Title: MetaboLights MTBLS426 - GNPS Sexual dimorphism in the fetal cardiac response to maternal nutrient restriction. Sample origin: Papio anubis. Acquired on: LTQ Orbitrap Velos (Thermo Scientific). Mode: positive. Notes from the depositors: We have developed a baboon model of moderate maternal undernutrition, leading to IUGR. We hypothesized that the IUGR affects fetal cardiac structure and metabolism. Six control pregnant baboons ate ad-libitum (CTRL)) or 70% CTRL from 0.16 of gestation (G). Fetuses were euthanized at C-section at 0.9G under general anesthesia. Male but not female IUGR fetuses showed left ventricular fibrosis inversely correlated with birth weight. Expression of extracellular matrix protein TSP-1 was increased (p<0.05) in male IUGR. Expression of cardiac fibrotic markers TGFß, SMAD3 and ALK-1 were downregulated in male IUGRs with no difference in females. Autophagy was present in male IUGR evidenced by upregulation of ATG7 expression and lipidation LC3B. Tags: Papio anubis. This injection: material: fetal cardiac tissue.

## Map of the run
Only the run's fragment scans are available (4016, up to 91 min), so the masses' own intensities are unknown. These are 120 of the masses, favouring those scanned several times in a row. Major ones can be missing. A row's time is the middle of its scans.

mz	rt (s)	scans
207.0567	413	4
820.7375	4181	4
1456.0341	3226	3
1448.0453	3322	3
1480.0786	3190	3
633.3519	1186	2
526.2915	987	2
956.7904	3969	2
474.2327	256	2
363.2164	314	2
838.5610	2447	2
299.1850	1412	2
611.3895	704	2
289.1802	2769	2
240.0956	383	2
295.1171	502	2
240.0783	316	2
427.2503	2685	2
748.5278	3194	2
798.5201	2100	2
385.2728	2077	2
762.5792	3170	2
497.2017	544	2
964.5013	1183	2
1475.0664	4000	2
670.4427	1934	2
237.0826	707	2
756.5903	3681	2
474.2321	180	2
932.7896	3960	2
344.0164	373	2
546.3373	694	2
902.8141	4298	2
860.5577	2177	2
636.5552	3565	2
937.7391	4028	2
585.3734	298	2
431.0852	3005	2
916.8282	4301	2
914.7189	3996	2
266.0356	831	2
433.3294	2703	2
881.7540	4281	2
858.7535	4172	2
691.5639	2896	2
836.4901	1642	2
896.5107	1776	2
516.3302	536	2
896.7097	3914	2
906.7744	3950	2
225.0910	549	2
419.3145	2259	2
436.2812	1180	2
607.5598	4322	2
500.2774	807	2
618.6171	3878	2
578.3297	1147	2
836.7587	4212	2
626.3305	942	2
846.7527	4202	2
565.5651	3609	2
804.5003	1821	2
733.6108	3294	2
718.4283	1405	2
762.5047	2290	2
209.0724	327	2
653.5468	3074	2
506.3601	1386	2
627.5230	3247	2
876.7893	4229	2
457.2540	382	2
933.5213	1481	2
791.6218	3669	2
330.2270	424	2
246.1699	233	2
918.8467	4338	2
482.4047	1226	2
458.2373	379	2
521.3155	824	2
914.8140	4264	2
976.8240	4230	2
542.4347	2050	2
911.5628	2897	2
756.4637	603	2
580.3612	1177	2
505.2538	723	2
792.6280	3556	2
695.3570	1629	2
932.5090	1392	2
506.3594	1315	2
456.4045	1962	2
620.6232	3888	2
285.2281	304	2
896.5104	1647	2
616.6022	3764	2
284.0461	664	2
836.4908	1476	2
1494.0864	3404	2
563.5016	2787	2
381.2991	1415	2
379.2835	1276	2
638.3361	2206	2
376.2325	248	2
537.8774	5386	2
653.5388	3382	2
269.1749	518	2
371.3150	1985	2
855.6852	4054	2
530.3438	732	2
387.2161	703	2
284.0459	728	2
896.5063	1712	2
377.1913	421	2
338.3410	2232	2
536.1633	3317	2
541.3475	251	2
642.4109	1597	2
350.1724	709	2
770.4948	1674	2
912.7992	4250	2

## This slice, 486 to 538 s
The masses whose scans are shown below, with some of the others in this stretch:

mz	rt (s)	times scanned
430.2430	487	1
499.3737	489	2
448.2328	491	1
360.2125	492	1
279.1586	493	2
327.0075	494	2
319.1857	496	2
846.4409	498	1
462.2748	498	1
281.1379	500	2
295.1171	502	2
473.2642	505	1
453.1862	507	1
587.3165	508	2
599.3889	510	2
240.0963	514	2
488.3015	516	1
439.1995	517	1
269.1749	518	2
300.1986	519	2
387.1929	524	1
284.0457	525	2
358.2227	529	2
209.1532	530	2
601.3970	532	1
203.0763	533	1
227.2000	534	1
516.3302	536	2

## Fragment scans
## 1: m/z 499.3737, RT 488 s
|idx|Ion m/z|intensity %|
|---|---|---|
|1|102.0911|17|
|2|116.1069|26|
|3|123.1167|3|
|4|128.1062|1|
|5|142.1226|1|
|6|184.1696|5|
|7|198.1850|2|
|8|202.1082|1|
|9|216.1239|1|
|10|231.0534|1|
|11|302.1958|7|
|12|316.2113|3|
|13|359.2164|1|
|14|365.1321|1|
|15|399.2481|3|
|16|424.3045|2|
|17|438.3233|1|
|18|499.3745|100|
Fragments: 316.2113 C16H30NO5+, 302.1958 C15H28NO5+, 184.1696 C11H22NO+, 123.1167 C9H15+, 116.1069 C6H14NO+, 102.0911 C5H12NO+. Ion C27H51N2O6+, likely [M+H]+ of C27H50N2O6; structure open. Confidence 0.95.

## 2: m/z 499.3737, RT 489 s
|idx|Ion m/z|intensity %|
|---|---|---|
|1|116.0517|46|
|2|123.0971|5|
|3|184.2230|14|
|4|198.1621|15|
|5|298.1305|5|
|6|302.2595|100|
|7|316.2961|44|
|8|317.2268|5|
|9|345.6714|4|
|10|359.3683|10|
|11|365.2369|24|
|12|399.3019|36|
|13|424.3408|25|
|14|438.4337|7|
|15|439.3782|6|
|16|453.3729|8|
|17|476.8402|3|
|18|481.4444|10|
Mass differences fit C2H5NO2 to 424.3408. Ion C27H51N2O6+, likely [M+H]+ of C27H50N2O6; structure open. This scan alone may not settle the call. Confidence 0.90.

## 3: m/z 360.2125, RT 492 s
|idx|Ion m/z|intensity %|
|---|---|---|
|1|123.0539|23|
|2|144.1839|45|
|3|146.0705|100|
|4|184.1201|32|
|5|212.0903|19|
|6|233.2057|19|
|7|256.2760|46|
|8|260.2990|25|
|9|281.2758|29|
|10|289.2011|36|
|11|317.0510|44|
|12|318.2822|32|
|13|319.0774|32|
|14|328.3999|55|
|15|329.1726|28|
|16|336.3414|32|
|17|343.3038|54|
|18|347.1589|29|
Mass differences fit CH5N to 329.1726. By mass alone: 146.0705 C8H8N3+.

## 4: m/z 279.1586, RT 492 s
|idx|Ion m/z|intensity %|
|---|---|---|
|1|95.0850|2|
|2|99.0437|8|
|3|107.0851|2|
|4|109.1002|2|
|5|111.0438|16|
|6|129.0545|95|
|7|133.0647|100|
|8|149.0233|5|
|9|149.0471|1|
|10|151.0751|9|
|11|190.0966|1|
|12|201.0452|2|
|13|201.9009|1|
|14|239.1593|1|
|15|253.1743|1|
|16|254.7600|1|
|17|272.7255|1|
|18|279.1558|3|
Ion C16H23O4+, likely [M+H]+ of C16H22O4; structure open. Confidence 0.94.
Possible structures for C16H22O4 [M+H]+ (probability): Dibutyl phthalate, CCCCOC(=O)c1ccccc1C(=O)OCCCC 0.23; Diisobutyl phthalate, CC(C)COC(=O)c1ccccc1C(=O)OCC(C)C 0.06; other 0.71

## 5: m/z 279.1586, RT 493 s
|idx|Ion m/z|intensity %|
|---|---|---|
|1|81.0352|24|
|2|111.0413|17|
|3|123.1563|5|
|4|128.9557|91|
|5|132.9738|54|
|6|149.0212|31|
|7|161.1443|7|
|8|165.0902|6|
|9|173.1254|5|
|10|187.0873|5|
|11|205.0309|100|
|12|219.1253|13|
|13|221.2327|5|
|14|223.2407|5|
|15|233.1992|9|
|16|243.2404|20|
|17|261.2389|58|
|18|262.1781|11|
The ion is C16H23O4+. This scan alone may not settle the call. Much of the strong signal is not assigned to this ion.

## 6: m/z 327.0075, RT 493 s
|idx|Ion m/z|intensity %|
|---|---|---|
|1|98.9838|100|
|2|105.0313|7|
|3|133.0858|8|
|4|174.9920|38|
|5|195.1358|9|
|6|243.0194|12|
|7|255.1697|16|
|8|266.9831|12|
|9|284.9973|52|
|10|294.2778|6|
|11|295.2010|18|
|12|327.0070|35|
Mass differences fit C2H2O to 284.9973. Ion C9H19Cl3O4P+, likely [M+H]+ of C9H18Cl3O4P; structure open. Confidence 0.88.
Possible structures for C9H18Cl3O4P [M+H]+ (probability): Tris(1-chloro-2-propyl)phosphate, CC(CCl)OP(=O)(OC(C)CCl)OC(C)CCl 0.32; Tris(2-chloropropyl) phosphate, CC(Cl)COP(=O)(OCC(C)Cl)OCC(C)Cl 0.23; 1-chloropropan-2-yl bis(3-chloropropyl) phosphate, CC(CCl)OP(=O)(OCCCCl)OCCCCl 0.04; other 0.41

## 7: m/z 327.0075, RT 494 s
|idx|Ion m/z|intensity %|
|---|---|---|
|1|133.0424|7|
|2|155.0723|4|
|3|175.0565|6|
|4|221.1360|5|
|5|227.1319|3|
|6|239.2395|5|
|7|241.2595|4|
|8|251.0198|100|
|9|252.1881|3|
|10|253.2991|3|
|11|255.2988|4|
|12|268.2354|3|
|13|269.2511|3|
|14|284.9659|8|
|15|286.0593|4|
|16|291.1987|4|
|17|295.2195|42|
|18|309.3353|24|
The ion is C9H19Cl3O4P+. This scan alone may not settle the call. Much of the strong signal is not assigned to this ion.

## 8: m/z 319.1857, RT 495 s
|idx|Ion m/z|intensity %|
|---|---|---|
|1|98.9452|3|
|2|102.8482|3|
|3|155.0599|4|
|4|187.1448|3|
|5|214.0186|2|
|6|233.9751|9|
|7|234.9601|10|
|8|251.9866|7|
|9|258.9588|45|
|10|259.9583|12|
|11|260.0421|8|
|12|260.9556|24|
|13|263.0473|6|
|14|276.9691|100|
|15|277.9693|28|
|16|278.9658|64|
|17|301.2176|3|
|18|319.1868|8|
Best ion formula, uncertain: C14H27N2O6+. Another ion of the same compound would help confirm this. Much of the strong signal is not assigned to this ion.

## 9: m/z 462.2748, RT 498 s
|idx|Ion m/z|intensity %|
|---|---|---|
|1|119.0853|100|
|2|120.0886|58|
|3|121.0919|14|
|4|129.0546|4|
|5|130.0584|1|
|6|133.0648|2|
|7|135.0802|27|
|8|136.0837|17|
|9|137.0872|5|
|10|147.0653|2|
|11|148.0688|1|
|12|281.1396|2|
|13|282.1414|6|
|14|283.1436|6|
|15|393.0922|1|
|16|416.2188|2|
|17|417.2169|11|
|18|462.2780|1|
Mass differences fit C2H7N to 417.2169. By mass alone: 119.0853 C9H11+. Candidate ion formulas, none certain: C28H36N3O3+ 0.19.

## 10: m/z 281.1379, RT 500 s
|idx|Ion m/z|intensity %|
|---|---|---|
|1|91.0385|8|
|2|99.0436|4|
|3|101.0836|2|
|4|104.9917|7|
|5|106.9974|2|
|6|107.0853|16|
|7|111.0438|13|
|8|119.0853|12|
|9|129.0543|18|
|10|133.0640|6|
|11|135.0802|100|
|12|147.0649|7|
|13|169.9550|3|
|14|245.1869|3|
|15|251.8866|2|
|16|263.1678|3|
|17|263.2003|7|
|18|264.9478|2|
Peaks explained: 135.0802 C9H11O+, 129.0543 C6H9O3+, 111.0438 C6H7O2+, 107.0853 C8H11+. The ion is C15H21O5+. Confidence 0.99.
Possible structures for C15H22O6 [M+H-H2O]+ (probability): Cc1ccc(C2OC(CO)C(O)C(C(O)CO)O2)cc1C 0.10; Cc1ccc(C2OCC(O)C(C(O)C(O)CO)O2)cc1C 0.05; other 0.85

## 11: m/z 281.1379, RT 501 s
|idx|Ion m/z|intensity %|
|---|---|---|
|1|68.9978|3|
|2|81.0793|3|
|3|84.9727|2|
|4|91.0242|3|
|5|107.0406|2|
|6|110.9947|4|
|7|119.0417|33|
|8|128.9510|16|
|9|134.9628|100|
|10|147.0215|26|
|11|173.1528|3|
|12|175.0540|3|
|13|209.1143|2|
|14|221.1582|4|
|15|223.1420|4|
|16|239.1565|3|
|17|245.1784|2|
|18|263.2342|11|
The ion is C15H21O5+. This scan alone may not settle the call. Much of the strong signal is not assigned to this ion.

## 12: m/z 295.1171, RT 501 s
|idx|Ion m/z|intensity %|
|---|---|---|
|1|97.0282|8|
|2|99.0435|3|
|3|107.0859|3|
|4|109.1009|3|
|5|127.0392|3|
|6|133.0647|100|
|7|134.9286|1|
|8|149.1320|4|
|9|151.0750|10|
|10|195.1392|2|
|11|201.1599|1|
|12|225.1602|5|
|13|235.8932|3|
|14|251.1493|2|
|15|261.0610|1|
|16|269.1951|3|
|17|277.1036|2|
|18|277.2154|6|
Peaks explained: 151.0750 C9H11O2+, 149.1320 C11H17+, 133.0647 C9H9O+, 97.0282 C5H5O2+. The ion is C15H19O6+. Confidence 1.00.

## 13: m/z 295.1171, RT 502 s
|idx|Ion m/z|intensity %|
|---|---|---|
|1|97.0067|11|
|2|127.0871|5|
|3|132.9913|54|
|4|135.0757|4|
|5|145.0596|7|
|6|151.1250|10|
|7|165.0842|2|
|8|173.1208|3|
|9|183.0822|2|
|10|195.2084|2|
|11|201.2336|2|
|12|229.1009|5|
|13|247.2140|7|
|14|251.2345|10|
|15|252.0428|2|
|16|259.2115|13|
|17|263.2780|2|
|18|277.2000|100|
The ion is C15H19O6+. This scan alone may not settle the call. Much of the strong signal is not assigned to this ion.

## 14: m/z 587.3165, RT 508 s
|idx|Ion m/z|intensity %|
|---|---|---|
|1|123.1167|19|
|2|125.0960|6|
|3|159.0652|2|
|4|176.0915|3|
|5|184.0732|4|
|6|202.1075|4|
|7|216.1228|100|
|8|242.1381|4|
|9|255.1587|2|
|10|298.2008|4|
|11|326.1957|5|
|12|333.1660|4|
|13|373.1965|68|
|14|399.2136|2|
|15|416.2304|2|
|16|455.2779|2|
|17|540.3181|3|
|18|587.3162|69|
By mass alone: 123.1167 C9H15+. Candidate ion formulas, none certain: C28H47N2O11+ 0.11.

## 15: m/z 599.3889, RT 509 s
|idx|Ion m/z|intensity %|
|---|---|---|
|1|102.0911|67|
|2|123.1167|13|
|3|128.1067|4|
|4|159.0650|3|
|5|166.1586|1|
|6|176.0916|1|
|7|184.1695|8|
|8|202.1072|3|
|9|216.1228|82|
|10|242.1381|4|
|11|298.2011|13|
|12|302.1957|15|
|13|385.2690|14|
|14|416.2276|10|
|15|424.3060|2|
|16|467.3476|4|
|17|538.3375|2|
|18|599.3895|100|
By mass alone: 123.1167 C9H15+. Candidate ion formulas, none certain: C31H55N2O9+ 0.13.

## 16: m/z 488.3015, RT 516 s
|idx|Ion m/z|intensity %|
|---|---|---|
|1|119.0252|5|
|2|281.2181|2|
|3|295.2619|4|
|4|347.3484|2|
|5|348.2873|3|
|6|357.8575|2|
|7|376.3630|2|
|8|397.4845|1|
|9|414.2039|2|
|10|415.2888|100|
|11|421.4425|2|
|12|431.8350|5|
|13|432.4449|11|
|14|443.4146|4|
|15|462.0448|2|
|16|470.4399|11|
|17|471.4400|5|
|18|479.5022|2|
Best ion formula, uncertain: C28H42NO6+. This scan alone may not settle the call.

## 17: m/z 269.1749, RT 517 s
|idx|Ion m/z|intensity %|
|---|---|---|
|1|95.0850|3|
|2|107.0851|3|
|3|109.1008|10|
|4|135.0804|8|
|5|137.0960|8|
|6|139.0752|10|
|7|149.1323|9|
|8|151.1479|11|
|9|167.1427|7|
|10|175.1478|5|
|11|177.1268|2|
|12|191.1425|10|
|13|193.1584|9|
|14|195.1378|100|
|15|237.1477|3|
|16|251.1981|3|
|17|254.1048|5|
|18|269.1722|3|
Assigned product ions: 195.1378 C12H19O2+, 151.1479 C11H19+. Ion C15H25O4+, likely [M+H]+ of C15H24O4; structure open. Confidence 0.91.

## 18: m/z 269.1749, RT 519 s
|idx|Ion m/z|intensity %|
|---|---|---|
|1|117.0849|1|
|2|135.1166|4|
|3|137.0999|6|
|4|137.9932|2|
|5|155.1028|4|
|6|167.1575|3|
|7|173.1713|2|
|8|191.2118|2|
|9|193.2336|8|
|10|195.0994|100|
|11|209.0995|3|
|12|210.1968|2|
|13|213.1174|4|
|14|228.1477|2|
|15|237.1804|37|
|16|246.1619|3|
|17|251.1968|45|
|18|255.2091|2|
The ion is C15H25O4+. This scan alone may not settle the call. Much of the strong signal is not assigned to this ion.

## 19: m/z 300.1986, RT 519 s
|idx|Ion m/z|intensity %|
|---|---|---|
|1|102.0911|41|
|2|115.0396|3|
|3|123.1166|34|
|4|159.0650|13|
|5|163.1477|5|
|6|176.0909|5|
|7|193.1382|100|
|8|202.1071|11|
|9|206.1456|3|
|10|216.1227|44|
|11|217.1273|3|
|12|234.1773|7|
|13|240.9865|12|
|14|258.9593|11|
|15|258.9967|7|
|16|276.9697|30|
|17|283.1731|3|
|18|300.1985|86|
By mass alone: 163.1477 C12H19+, 123.1166 C9H15+.

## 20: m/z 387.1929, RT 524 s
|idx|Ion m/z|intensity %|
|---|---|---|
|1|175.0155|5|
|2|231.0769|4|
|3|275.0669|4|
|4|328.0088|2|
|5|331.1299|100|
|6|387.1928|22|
Mass differences fit C4H8 to 331.1299. Candidate ion formulas, none certain: C19H32O6P+ 0.16.

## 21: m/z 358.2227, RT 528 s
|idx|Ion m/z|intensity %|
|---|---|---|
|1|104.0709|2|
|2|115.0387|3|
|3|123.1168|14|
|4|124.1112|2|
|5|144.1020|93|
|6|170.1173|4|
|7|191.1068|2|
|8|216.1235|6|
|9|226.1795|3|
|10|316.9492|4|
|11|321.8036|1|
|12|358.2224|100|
By mass alone: 123.1168 C9H15+. Candidate ion formulas, none certain: C18H32NO6+ 0.49.

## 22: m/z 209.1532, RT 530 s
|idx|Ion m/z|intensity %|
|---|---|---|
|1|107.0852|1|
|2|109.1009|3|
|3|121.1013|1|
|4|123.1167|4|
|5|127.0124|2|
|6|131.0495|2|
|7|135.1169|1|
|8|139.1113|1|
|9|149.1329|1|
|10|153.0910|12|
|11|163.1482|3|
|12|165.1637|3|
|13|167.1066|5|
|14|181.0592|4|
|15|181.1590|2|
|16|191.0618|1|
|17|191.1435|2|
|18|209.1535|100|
Mass differences fit C3H6 to 167.1066, CO2 to 165.1637, CH2O2 to 163.1482, C4H8 to 153.0910. Peaks explained: 167.1066 C10H15O2+, 153.0910 C9H13O2+, 123.1167 C9H15+. Ion C13H21O2+, likely [M+H]+ of C13H20O2; structure open. Confidence 0.77.

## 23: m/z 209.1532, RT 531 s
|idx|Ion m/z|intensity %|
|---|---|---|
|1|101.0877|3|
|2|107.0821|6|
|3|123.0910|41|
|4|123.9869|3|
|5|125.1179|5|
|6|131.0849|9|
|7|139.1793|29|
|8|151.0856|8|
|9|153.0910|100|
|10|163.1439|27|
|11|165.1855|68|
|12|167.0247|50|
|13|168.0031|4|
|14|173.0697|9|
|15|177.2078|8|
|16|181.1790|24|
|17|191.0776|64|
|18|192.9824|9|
Mass differences fit C4H8 to 153.0910. Peaks explained: 153.0910 C9H13O2+, 131.0849 C10H11+. Best ion formula, uncertain: C13H21O2+. Much of the strong signal is not assigned to this ion.

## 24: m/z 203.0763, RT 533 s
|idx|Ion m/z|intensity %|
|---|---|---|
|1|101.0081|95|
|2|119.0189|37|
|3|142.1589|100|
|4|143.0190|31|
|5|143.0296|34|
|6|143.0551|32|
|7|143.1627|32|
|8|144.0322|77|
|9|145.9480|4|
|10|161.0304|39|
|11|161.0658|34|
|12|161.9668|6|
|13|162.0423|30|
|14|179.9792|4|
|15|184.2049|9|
Mass differences fit C2H2O to 161.0658, C3H6 to 161.0304, C2H4O2 to 143.0551.

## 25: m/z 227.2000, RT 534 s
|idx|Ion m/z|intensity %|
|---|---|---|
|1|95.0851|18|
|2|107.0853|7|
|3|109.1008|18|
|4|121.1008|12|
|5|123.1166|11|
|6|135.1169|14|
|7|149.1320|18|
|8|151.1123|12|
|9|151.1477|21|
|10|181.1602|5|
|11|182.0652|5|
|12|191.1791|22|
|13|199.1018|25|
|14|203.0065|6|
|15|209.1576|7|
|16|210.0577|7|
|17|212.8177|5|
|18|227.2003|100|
Mass differences fit 2 H2O to 191.1791. Fragments: 191.1791 C14H23+, 151.1477 C11H19+, 95.0851 C7H11+. Ion C14H27O2+, likely [M+H]+ of C14H26O2; structure open. Confidence 0.91.

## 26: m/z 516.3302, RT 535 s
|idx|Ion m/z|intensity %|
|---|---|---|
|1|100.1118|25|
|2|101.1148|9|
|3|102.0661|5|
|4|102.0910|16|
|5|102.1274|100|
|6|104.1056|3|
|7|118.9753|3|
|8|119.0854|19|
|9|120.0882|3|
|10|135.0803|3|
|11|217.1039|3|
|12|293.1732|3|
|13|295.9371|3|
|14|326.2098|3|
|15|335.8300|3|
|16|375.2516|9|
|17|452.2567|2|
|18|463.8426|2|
By mass alone: 119.0854 C9H11+, 102.1274 C6H16N+, 100.1118 C6H14N+.

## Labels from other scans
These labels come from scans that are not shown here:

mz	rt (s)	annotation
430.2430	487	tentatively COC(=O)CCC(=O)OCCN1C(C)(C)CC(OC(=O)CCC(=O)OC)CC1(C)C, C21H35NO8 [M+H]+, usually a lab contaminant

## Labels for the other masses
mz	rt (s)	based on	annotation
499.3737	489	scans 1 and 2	probably C27H50N2O6 [M+H]+
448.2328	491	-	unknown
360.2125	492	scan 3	unknown
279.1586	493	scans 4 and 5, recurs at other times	probably C16H22O4 [M+H]+ (perhaps background, or a peak's tail)
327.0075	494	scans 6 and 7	probably C9H18Cl3O4P [M+H]+
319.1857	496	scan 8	tentatively C14H27N2O6+ (the spectrum may be mixed)
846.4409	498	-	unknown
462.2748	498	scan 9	unknown
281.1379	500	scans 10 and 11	C15H21O5+
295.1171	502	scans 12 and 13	C15H19O6+
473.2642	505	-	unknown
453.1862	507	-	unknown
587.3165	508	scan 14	unknown
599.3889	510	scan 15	unknown
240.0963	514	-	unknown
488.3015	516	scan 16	tentatively C28H42NO6+
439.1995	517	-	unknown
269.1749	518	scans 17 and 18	probably C15H24O4 [M+H]+
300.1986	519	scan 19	unknown
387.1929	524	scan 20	unknown
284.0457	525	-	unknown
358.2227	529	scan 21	unknown
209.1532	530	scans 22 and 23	probably C13H20O2 [M+H]+
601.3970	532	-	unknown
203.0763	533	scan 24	unknown
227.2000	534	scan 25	probably C14H26O2 [M+H]+
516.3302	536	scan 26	unknown